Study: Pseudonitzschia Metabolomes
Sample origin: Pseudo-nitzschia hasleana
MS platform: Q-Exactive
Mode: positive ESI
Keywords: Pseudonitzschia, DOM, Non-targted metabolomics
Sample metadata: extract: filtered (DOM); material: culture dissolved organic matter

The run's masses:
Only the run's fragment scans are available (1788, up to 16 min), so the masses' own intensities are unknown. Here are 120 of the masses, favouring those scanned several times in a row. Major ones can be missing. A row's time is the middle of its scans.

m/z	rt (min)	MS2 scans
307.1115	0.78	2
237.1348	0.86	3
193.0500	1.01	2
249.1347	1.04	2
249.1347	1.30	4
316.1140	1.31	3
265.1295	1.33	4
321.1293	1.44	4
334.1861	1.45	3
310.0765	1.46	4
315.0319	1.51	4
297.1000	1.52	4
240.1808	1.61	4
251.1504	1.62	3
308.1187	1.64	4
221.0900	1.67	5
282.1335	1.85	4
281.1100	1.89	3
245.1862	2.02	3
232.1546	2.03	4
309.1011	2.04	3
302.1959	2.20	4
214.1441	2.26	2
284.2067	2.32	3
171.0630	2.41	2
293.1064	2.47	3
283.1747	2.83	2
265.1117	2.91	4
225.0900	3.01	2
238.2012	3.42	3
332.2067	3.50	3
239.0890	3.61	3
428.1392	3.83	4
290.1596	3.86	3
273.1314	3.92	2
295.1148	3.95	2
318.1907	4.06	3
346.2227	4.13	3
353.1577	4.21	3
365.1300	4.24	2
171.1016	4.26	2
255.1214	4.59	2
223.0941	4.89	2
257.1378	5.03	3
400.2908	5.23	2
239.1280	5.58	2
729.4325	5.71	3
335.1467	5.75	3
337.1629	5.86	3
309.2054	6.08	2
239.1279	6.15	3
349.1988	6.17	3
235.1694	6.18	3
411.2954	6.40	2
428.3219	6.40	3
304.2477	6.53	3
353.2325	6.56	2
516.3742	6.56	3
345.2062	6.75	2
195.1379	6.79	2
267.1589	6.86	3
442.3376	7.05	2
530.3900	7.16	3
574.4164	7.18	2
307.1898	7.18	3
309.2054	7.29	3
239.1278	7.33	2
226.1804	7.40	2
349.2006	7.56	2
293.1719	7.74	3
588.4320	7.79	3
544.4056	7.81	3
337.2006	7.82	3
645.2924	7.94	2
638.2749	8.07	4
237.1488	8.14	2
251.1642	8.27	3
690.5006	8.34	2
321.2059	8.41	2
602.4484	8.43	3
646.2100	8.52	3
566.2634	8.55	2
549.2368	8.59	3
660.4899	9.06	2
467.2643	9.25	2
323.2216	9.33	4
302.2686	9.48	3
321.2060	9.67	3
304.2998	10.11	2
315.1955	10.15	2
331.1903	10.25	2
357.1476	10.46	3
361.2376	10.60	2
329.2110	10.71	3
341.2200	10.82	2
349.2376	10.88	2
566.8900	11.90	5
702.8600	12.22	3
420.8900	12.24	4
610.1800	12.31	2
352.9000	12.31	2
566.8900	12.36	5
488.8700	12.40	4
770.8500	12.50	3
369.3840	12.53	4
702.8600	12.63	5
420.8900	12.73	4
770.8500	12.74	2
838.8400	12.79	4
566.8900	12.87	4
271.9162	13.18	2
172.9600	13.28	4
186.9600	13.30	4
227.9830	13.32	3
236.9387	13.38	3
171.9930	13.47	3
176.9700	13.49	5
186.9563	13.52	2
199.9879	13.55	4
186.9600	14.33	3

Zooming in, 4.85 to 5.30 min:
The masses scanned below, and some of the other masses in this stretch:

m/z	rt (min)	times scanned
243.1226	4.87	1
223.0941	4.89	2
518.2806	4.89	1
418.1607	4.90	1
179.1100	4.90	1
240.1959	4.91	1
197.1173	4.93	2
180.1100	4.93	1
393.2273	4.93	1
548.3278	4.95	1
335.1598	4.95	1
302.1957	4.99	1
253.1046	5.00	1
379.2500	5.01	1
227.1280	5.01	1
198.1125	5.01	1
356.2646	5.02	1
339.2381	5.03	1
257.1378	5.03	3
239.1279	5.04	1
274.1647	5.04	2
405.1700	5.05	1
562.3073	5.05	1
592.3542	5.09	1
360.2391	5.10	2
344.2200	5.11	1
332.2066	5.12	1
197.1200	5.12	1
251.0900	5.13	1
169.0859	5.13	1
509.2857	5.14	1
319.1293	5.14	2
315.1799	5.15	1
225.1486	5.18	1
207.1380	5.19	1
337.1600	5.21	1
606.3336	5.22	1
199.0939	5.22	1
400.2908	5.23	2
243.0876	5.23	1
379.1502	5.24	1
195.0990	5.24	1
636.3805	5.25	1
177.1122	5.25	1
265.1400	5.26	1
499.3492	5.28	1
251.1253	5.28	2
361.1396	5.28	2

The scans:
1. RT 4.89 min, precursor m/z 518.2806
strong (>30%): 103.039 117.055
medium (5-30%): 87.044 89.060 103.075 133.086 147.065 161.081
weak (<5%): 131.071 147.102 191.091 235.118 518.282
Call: Tentatively COC(=O)COCCOCCOCCOCCOCCOCCOCCOCCOCC(=O)O (C21H40O13, [M+NH4]+). Class: Carboxylic acids and derivatives.
Peaks: m/z 87.044 C4H7O2+; m/z 89.060 C4H9O2+; m/z 103.039 C4H7O3+; m/z 103.075 C5H11O2+; m/z 117.055 C5H9O3+; m/z 133.086 C6H13O3+; m/z 147.065 C6H11O4+; m/z 161.081 C7H13O4+; m/z 518.282 C21H44NO13+ (precursor)
Candidates for C21H40O13 [M+NH4]+, with the chance of each: COC(=O)COCCOCCOCCOCCOCCOCCOCCOCCOCC(=O)O: 67%; not listed: 33%

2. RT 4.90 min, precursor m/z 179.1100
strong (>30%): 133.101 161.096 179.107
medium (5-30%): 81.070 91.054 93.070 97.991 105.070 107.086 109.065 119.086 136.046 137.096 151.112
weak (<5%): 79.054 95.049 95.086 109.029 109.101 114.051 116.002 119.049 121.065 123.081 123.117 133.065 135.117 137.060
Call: No confident match or formula.

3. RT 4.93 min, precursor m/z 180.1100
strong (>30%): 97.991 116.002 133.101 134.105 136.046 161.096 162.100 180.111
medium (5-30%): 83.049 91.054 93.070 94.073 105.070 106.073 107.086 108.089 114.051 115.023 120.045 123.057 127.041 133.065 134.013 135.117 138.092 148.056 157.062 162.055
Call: Ion formula probably C11H15O2+. The selected precursor is its M+1 isotope peak.

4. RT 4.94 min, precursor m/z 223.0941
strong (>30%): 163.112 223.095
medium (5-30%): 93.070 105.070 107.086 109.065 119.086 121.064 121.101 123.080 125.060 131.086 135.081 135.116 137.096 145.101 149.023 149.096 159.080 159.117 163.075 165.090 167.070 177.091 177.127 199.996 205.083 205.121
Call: Ion formula probably C10H16NaO4+.
Peaks: m/z 93.070 C7H9+; m/z 105.070 C8H9+; m/z 107.086 C8H11+; m/z 109.065 C7H9O+; m/z 119.086 C9H11+; m/z 121.064 C8H9O+; m/z 121.101 C9H13+; m/z 123.080 C8H11O+; m/z 125.060 C7H9O2+; m/z 131.086 C10H11+; m/z 135.081 C9H11O+; m/z 137.096 C9H13O+; m/z 149.096 C10H13O+; m/z 163.075 C10H11O2+; m/z 167.070 C9H11O3+; m/z 205.083 C10H14NaO3+; m/z 223.095 C10H16NaO4+ (precursor)

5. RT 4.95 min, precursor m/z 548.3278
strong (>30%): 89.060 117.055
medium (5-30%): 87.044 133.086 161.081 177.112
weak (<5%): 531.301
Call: [M+NH4]+ of C23H46O13, probably COC(=O)COCCOCCOCCOCCOCCOCCOCCOCCOCCOCCO.
Peaks: m/z 87.044 C4H7O2+; m/z 89.060 C4H9O2+ from *CCOCCO; m/z 117.055 C5H9O3+; m/z 133.086 C6H13O3+ from *CCOCCOCCO; m/z 161.081 C7H13O4+; m/z 177.112 C8H17O4+ from *CCOCCOCCOCCO
Candidates for C23H46O13 [M+NH4]+, with the chance of each: COC(=O)COCCOCCOCCOCCOCCOCCOCCOCCOCCOCCO: 73%; O=C(O)CCOCCOCCOCCOCCOCCOCCOCCOCCOCCOCCO: 4%; not listed: 23%

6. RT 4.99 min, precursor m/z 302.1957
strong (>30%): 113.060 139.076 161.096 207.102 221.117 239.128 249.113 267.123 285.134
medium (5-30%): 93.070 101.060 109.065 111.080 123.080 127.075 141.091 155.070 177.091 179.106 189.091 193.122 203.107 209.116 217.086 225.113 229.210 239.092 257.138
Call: Ion formula C15H28NO5+; adduct and structure open. This scan alone may not settle the call.
Peaks: m/z 93.070 C7H9+; m/z 101.060 C5H9O2+; m/z 109.065 C7H9O+; m/z 111.080 C7H11O+; m/z 113.060 C6H9O2+; m/z 123.080 C8H11O+; m/z 127.075 C7H11O2+; m/z 139.076 C8H11O2+; m/z 141.091 C8H13O2+; m/z 155.070 C8H11O3+; m/z 161.096 C11H13O+; m/z 189.091 C12H13O2+; m/z 193.122 C12H17O2+; m/z 203.107 C13H15O2+; m/z 207.102 C12H15O3+; m/z 221.117 C13H17O3+; m/z 225.113 C12H17O4+; m/z 239.128 C13H19O4+; m/z 257.138 C13H21O5+

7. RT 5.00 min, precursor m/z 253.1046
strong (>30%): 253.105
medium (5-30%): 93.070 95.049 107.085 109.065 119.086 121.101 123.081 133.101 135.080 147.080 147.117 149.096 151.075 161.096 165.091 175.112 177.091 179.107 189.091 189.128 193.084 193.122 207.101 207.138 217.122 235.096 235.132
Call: C11H18NaO5+; most likely C11H18O5 as [M+Na]+. No structure assigned.
Peaks: m/z 93.070 C7H9+; m/z 95.049 C6H7O+; m/z 107.085 C8H11+; m/z 109.065 C7H9O+; m/z 119.086 C9H11+; m/z 121.101 C9H13+; m/z 123.081 C8H11O+; m/z 133.101 C10H13+; m/z 135.080 C9H11O+; m/z 147.080 C10H11O+; m/z 149.096 C10H13O+; m/z 151.075 C9H11O2+; m/z 161.096 C11H13O+; m/z 165.091 C10H13O2+; m/z 177.091 C11H13O2+; m/z 179.107 C11H15O2+; m/z 193.084 C9H14NaO3+; m/z 253.105 C11H18NaO5+ (precursor)

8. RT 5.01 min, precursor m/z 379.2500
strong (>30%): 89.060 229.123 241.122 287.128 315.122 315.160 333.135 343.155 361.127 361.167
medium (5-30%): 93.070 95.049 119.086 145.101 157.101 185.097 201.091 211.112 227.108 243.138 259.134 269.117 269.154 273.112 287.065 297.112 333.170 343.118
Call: By mass alone: 157.101 C12H13+, 145.101 C11H13+, 119.086 C9H11+, 95.049 C6H7O+, 93.070 C7H9+, 89.060 C4H9O2+. Possible markers: 89.060 (polyethylene glycol unit).

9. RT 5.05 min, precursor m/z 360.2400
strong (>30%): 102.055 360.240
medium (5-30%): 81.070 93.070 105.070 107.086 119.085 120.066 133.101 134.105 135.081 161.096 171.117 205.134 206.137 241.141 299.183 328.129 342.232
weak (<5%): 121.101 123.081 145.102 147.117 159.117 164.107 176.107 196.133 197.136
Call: C18H34NO6+; most likely C18H33NO6 as [M+H]+. No structure assigned. This scan alone may not settle the call.
Peaks: m/z 81.070 C6H9+; m/z 93.070 C7H9+; m/z 102.055 C4H8NO2+; m/z 105.070 C8H9+; m/z 107.086 C8H11+; m/z 119.085 C9H11+; m/z 120.066 C4H10NO3+; m/z 121.101 C9H13+; m/z 123.081 C8H11O+; m/z 133.101 C10H13+; m/z 135.081 C9H11O+; m/z 145.102 C11H13+; m/z 147.117 C11H15+; m/z 159.117 C12H15+; m/z 161.096 C11H13O+; m/z 164.107 C10H14NO+; m/z 171.117 C13H15+; m/z 176.107 C11H14NO+; m/z 196.133 C11H18NO2+; m/z 360.240 C18H34NO6+ (precursor)

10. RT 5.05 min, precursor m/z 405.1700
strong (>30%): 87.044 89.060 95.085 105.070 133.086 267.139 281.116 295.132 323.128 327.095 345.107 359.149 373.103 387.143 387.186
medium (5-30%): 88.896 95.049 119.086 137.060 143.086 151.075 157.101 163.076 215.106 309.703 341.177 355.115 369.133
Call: By mass alone: 157.101 C12H13+, 143.086 C11H11+, 119.086 C9H11+, 105.070 C8H9+, 95.085 C7H11+, 95.049 C6H7O+, 89.060 C4H9O2+, 87.044 C4H7O2+. Possible markers: 89.060 (polyethylene glycol unit).

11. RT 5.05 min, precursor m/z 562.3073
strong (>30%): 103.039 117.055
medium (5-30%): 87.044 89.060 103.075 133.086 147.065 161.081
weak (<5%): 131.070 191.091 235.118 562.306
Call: Tentatively COC(=O)COCCOCCOCCOCCOCCOCCOCCOCCOCCOCC(=O)O (C23H44O14, [M+NH4]+).
Peaks: m/z 87.044 C4H7O2+; m/z 89.060 C4H9O2+; m/z 103.039 C4H7O3+; m/z 103.075 C5H11O2+; m/z 117.055 C5H9O3+; m/z 133.086 C6H13O3+; m/z 147.065 C6H11O4+; m/z 161.081 C7H13O4+; m/z 562.306 C23H48NO14+ (precursor)
Candidates for C23H44O14 [M+NH4]+, with the chance of each: COC(=O)COCCOCCOCCOCCOCCOCCOCCOCCOCCOCC(=O)O: 63%; not listed: 37%

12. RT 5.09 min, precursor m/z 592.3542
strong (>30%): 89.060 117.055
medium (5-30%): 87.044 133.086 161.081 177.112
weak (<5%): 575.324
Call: [M+NH4]+ of C25H50O14, probably COC(=O)COCCOCCOCCOCCOCCOCCOCCOCCOCCOCCOCCO.
Peaks: m/z 87.044 C4H7O2+; m/z 89.060 C4H9O2+ from *CCOCCO; m/z 117.055 C5H9O3+; m/z 133.086 C6H13O3+ from *CCOCCOCCO; m/z 161.081 C7H13O4+; m/z 177.112 C8H17O4+ from *CCOCCOCCOCCO
Candidates for C25H50O14 [M+NH4]+, with the chance of each: COC(=O)COCCOCCOCCOCCOCCOCCOCCOCCOCCOCCOCCO: 74%; not listed: 26%

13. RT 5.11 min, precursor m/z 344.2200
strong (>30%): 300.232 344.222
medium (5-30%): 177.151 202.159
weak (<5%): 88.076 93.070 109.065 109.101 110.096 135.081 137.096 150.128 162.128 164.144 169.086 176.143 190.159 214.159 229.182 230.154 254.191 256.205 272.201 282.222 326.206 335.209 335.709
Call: C21H30NO3+; most likely C21H29NO3 as [M+H]+. No structure assigned.
Peaks: m/z 88.076 C4H10NO+; m/z 135.081 C9H11O+; m/z 137.096 C9H13O+; m/z 162.128 C11H16N+; m/z 164.144 C11H18N+; m/z 176.143 C12H18N+; m/z 177.151 C12H19N+•; m/z 202.159 C14H20N+; m/z 214.159 C15H20N+; m/z 256.205 C18H26N+; m/z 282.222 C20H28N+; m/z 300.232 C20H30NO+; m/z 344.222 C21H30NO3+ (precursor)

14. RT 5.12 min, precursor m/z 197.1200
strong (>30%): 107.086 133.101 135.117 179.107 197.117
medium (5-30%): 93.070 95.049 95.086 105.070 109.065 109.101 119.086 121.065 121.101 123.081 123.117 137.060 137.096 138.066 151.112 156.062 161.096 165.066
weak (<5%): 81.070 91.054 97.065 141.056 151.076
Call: C11H17O3+; most likely C11H16O3 as [M+H]+. No structure assigned.
Peaks: m/z 81.070 C6H9+; m/z 91.054 C7H7+; m/z 93.070 C7H9+; m/z 95.049 C6H7O+; m/z 95.086 C7H11+; m/z 105.070 C8H9+; m/z 107.086 C8H11+; m/z 109.065 C7H9O+; m/z 109.101 C8H13+; m/z 119.086 C9H11+; m/z 121.065 C8H9O+; m/z 121.101 C9H13+; m/z 123.081 C8H11O+; m/z 123.117 C9H15+; m/z 133.101 C10H13+; m/z 135.117 C10H15+; m/z 137.060 C8H9O2+; m/z 137.096 C9H13O+; m/z 151.112 C10H15O+; m/z 161.096 C11H13O+; m/z 179.107 C11H15O2+; m/z 197.117 C11H17O3+ (precursor)
Candidates for C11H16O3 [M+H]+, with the chance of each: Loliolide, CC1(C)CC(O)CC2(C)OC(=O)C=C12: 29%; not listed: 71%

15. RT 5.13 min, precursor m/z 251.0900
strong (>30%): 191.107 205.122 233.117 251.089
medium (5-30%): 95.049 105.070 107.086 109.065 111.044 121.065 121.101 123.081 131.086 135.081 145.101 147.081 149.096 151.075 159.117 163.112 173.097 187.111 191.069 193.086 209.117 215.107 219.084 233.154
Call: C11H16NaO5+; most likely C11H16O5 as [M+Na]+. No structure assigned.
Peaks: m/z 95.049 C6H7O+; m/z 105.070 C8H9+; m/z 107.086 C8H11+; m/z 109.065 C7H9O+; m/z 111.044 C6H7O2+; m/z 121.065 C8H9O+; m/z 121.101 C9H13+; m/z 123.081 C8H11O+; m/z 131.086 C10H11+; m/z 135.081 C9H11O+; m/z 147.081 C10H11O+; m/z 149.096 C10H13O+; m/z 151.075 C9H11O2+; m/z 191.069 C9H12NaO3+; m/z 193.086 C11H13O3+; m/z 251.089 C11H16NaO5+ (precursor)

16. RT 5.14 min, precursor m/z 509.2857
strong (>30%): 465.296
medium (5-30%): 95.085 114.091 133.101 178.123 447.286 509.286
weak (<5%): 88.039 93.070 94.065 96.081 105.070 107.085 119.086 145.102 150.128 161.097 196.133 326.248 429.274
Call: Ion formula probably C26H41N2O8+.
Peaks: m/z 95.085 C7H11+; m/z 114.091 C6H12NO+; m/z 133.101 C10H13+; m/z 178.123 C11H16NO+; m/z 447.286 C25H39N2O5+; m/z 465.296 C25H41N2O6+; m/z 509.286 C26H41N2O8+ (precursor)

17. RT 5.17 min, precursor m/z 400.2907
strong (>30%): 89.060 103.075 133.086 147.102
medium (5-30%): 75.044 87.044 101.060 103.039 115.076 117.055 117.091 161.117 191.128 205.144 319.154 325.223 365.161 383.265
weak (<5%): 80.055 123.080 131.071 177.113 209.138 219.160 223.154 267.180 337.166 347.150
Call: C18H42NO8+; most likely C18H38O8 as [M+NH4]+. No structure assigned.
Peaks: m/z 75.044 C3H7O2+; m/z 87.044 C4H7O2+; m/z 89.060 C4H9O2+; m/z 101.060 C5H9O2+; m/z 103.039 C4H7O3+; m/z 103.075 C5H11O2+; m/z 115.076 C6H11O2+; m/z 117.055 C5H9O3+; m/z 117.091 C6H13O2+; m/z 133.086 C6H13O3+; m/z 147.102 C7H15O3+; m/z 161.117 C8H17O3+; m/z 191.128 C9H19O4+; m/z 205.144 C10H21O4+; m/z 219.160 C11H23O4+; m/z 325.223 C15H33O7+; m/z 383.265 C18H39O8+

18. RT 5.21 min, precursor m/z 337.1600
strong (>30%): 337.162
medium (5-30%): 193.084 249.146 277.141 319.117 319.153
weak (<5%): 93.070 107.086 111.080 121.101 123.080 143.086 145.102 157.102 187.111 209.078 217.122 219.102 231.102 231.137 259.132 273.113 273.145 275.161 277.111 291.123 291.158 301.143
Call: Ion formula probably C16H26NaO6+.
Peaks: m/z 93.070 C7H9+; m/z 107.086 C8H11+; m/z 111.080 C7H11O+; m/z 121.101 C9H13+; m/z 123.080 C8H11O+; m/z 143.086 C11H11+; m/z 145.102 C11H13+; m/z 157.102 C12H13+; m/z 187.111 C13H15O+; m/z 193.084 C9H14NaO3+; m/z 209.078 C9H14NaO4+; m/z 217.122 C14H17O2+; m/z 219.102 C13H15O3+; m/z 231.102 C14H15O3+; m/z 231.137 C15H19O2+; m/z 249.146 C13H22NaO3+; m/z 259.132 C16H19O3+; m/z 273.145 C15H22NaO3+; m/z 275.161 C15H24NaO3+; m/z 277.141 C14H22NaO4+; m/z 291.158 C15H24NaO4+; m/z 319.153 C16H24NaO5+; m/z 337.162 C16H26NaO6+ (precursor)

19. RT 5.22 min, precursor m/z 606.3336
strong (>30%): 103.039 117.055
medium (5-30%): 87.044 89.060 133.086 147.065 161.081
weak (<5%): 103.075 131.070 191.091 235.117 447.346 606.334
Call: [M+NH4]+ of C25H48O15, probably COC(=O)COCCOCCOCCOCCOCCOCCOCCOCCOCCOCCOCC(=O)O.
Peaks: m/z 87.044 C4H7O2+; m/z 89.060 C4H9O2+; m/z 103.039 C4H7O3+; m/z 103.075 C5H11O2+; m/z 117.055 C5H9O3+ from *CCOCC(=O)OC; m/z 133.086 C6H13O3+; m/z 147.065 C6H11O4+; m/z 161.081 C7H13O4+ from *CCOCCOCC(=O)OC; m/z 606.334 C25H52NO15+ (precursor)
Candidates for C25H48O15 [M+NH4]+, with the chance of each: COC(=O)COCCOCCOCCOCCOCCOCCOCCOCCOCCOCCOCC(=O)O: 71%; not listed: 29%

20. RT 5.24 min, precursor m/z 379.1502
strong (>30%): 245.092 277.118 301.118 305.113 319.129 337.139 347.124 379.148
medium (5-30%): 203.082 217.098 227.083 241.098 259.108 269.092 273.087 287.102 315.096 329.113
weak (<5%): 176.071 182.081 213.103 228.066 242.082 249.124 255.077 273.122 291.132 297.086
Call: C18H23N2O7+; most likely C18H22N2O7 as [M+H]+. No structure assigned.
Peaks: m/z 203.082 C11H11N2O2+; m/z 217.098 C12H13N2O2+; m/z 227.083 C13H11N2O2+; m/z 241.098 C14H13N2O2+; m/z 242.082 C14H12NO3+; m/z 245.092 C13H13N2O3+; m/z 249.124 C13H17N2O3+; m/z 259.108 C14H15N2O3+; m/z 269.092 C15H13N2O3+; m/z 273.087 C14H13N2O4+; m/z 277.118 C14H17N2O4+; m/z 287.102 C15H15N2O4+; m/z 301.118 C16H17N2O4+; m/z 305.113 C15H17N2O5+; m/z 319.129 C16H19N2O5+; m/z 329.113 C17H17N2O5+; m/z 337.139 C16H21N2O6+; m/z 347.124 C17H19N2O6+; m/z 379.148 C18H23N2O7+ (precursor)

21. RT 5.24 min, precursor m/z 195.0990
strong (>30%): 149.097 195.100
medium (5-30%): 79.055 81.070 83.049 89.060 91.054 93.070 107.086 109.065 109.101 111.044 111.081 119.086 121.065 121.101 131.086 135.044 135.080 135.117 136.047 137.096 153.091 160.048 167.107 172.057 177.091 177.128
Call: Ion formula probably C9H16NaO3+.
Peaks: m/z 79.055 C6H7+; m/z 81.070 C6H9+; m/z 83.049 C5H7O+; m/z 89.060 C4H9O2+; m/z 91.054 C7H7+; m/z 93.070 C7H9+; m/z 107.086 C8H11+; m/z 109.065 C7H9O+; m/z 109.101 C8H13+; m/z 111.044 C6H7O2+; m/z 111.081 C7H11O+; m/z 119.086 C9H11+; m/z 121.065 C8H9O+; m/z 121.101 C9H13+; m/z 135.080 C9H11O+; m/z 137.096 C9H13O+; m/z 153.091 C9H13O2+; m/z 195.100 C9H16NaO3+ (precursor)

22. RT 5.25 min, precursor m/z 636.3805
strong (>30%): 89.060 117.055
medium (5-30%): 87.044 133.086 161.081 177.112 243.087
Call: [M+NH4]+ of C27H54O15, probably COC(=O)COCCOCCOCCOCCOCCOCCOCCOCCOCCOCCOCCOCCO.
Peaks: m/z 87.044 C4H7O2+; m/z 89.060 C4H9O2+ from *CCOCCO; m/z 117.055 C5H9O3+; m/z 133.086 C6H13O3+ from *CCOCCOCCO; m/z 161.081 C7H13O4+; m/z 177.112 C8H17O4+ from *CCOCCOCCOCCO; m/z 243.087 C11H15O6+
Candidates for C27H54O15 [M+NH4]+, with the chance of each: COC(=O)COCCOCCOCCOCCOCCOCCOCCOCCOCCOCCOCCOCCO: 73%; O=C(O)CCOCCOCCOCCOCCOCCOCCOCCOCCOCCOCCOCCOCCO: 6%; not listed: 21%

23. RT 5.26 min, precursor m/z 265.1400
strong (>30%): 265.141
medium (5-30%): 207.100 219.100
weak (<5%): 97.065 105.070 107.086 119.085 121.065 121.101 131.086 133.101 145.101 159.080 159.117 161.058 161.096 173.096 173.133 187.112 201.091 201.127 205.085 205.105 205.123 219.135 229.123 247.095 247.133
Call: C13H22NaO4+; most likely C13H22O4 as [M+Na]+. No structure assigned.
Peaks: m/z 97.065 C6H9O+; m/z 105.070 C8H9+; m/z 107.086 C8H11+; m/z 119.085 C9H11+; m/z 121.065 C8H9O+; m/z 121.101 C9H13+; m/z 131.086 C10H11+; m/z 133.101 C10H13+; m/z 145.101 C11H13+; m/z 159.080 C11H11O+; m/z 159.117 C12H15+; m/z 161.058 C8H10NaO2+; m/z 161.096 C11H13O+; m/z 173.096 C12H13O+; m/z 173.133 C13H17+; m/z 187.112 C13H15O+; m/z 205.123 C13H17O2+; m/z 207.100 C10H16NaO3+; m/z 219.100 C11H16NaO3+; m/z 265.141 C13H22NaO4+ (precursor)

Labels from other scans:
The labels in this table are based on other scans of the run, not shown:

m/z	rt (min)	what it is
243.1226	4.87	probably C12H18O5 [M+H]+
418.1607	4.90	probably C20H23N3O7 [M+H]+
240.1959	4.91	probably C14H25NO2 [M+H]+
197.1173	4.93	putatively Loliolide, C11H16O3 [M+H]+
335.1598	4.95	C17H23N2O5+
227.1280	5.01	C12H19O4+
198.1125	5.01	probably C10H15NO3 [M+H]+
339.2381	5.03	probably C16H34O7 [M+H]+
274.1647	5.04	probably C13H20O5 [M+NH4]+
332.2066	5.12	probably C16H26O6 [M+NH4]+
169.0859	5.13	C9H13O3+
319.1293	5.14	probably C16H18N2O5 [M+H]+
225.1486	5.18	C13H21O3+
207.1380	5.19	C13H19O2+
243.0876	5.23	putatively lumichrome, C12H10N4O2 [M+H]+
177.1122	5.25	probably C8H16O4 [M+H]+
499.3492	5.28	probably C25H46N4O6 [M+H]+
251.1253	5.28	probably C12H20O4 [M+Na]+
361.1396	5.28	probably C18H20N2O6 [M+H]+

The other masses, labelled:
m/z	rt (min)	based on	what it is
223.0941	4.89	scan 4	tentatively C10H16NaO4+
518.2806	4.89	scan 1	tentatively COC(=O)COCCOCCOCCOCCOCCOCCOCCOCCOCC(=O)O, C21H40O13 [M+NH4]+, usually a lab contaminant
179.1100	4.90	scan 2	unassigned
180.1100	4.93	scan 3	perhaps an isotope peak of C11H15O2+
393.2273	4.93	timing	probably [2M+H]+ of the molecule that gives 197.1173 (putatively Loliolide)
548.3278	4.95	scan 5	likely COC(=O)COCCOCCOCCOCCOCCOCCOCCOCCOCCOCCO, C23H46O13 [M+NH4]+, usually a lab contaminant
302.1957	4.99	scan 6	probably C15H28NO5+
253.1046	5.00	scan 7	probably C11H18O5 [M+Na]+
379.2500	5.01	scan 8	unassigned
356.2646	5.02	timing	probably [M+NH4]+ of the molecule that gives 339.2381 (C16H34O7)
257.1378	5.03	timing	probably [M+H]+ of the molecule that gives 274.1647 (C13H20O5)
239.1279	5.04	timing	probably [M+H-H2O]+ of the molecule that gives 274.1647 (C13H20O5)
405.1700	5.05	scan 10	unassigned
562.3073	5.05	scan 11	tentatively COC(=O)COCCOCCOCCOCCOCCOCCOCCOCCOCCOCC(=O)O, C23H44O14 [M+NH4]+, usually a lab contaminant
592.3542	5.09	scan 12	likely COC(=O)COCCOCCOCCOCCOCCOCCOCCOCCOCCOCCOCCO, C25H50O14 [M+NH4]+, usually a lab contaminant
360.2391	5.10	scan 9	probably C18H33NO6 [M+H]+
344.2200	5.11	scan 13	probably C21H29NO3 [M+H]+
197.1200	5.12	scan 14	probably C11H16O3 [M+H]+
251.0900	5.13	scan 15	probably C11H16O5 [M+Na]+
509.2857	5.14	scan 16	tentatively C26H41N2O8+
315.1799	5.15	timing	probably [M+H]+ of the molecule that gives 332.2066 (C16H26O6)
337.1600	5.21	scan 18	tentatively C16H26NaO6+
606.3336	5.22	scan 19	likely COC(=O)COCCOCCOCCOCCOCCOCCOCCOCCOCCOCCOCC(=O)O, C25H48O15 [M+NH4]+, usually a lab contaminant
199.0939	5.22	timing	probably [M+Na]+ of the molecule that gives 177.1122 (C8H16O4)
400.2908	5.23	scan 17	probably C18H38O8 [M+NH4]+
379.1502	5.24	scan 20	probably C18H22N2O7 [M+H]+
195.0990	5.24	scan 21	tentatively C9H16NaO3+
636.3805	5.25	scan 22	likely COC(=O)COCCOCCOCCOCCOCCOCCOCCOCCOCCOCCOCCOCCO, C27H54O15 [M+NH4]+, usually a lab contaminant
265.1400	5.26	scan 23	probably C13H22O4 [M+Na]+

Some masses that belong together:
- At 4.93 min, 2 masses probably come from one molecule, putatively Loliolide (C11H16O3): 197.1173 [M+H]+ and 393.2273 [2M+H]+.
- At 5.03 min, 2 masses probably come from one molecule, C16H34O7: 339.2381 [M+H]+ and 356.2646 [M+NH4]+.
- At 5.04 min, 3 masses probably come from one molecule, C13H20O5: 274.1647 [M+NH4]+, 257.1378 [M+H]+ and 239.1279 [M+H-H2O]+.
- At 5.12 min, 2 masses probably come from one molecule, C16H26O6: 332.2066 [M+NH4]+ and 315.1799 [M+H]+.
- At 5.25 min, 2 masses probably come from one molecule, C8H16O4: 177.1122 [M+H]+ and 199.0939 [M+Na]+.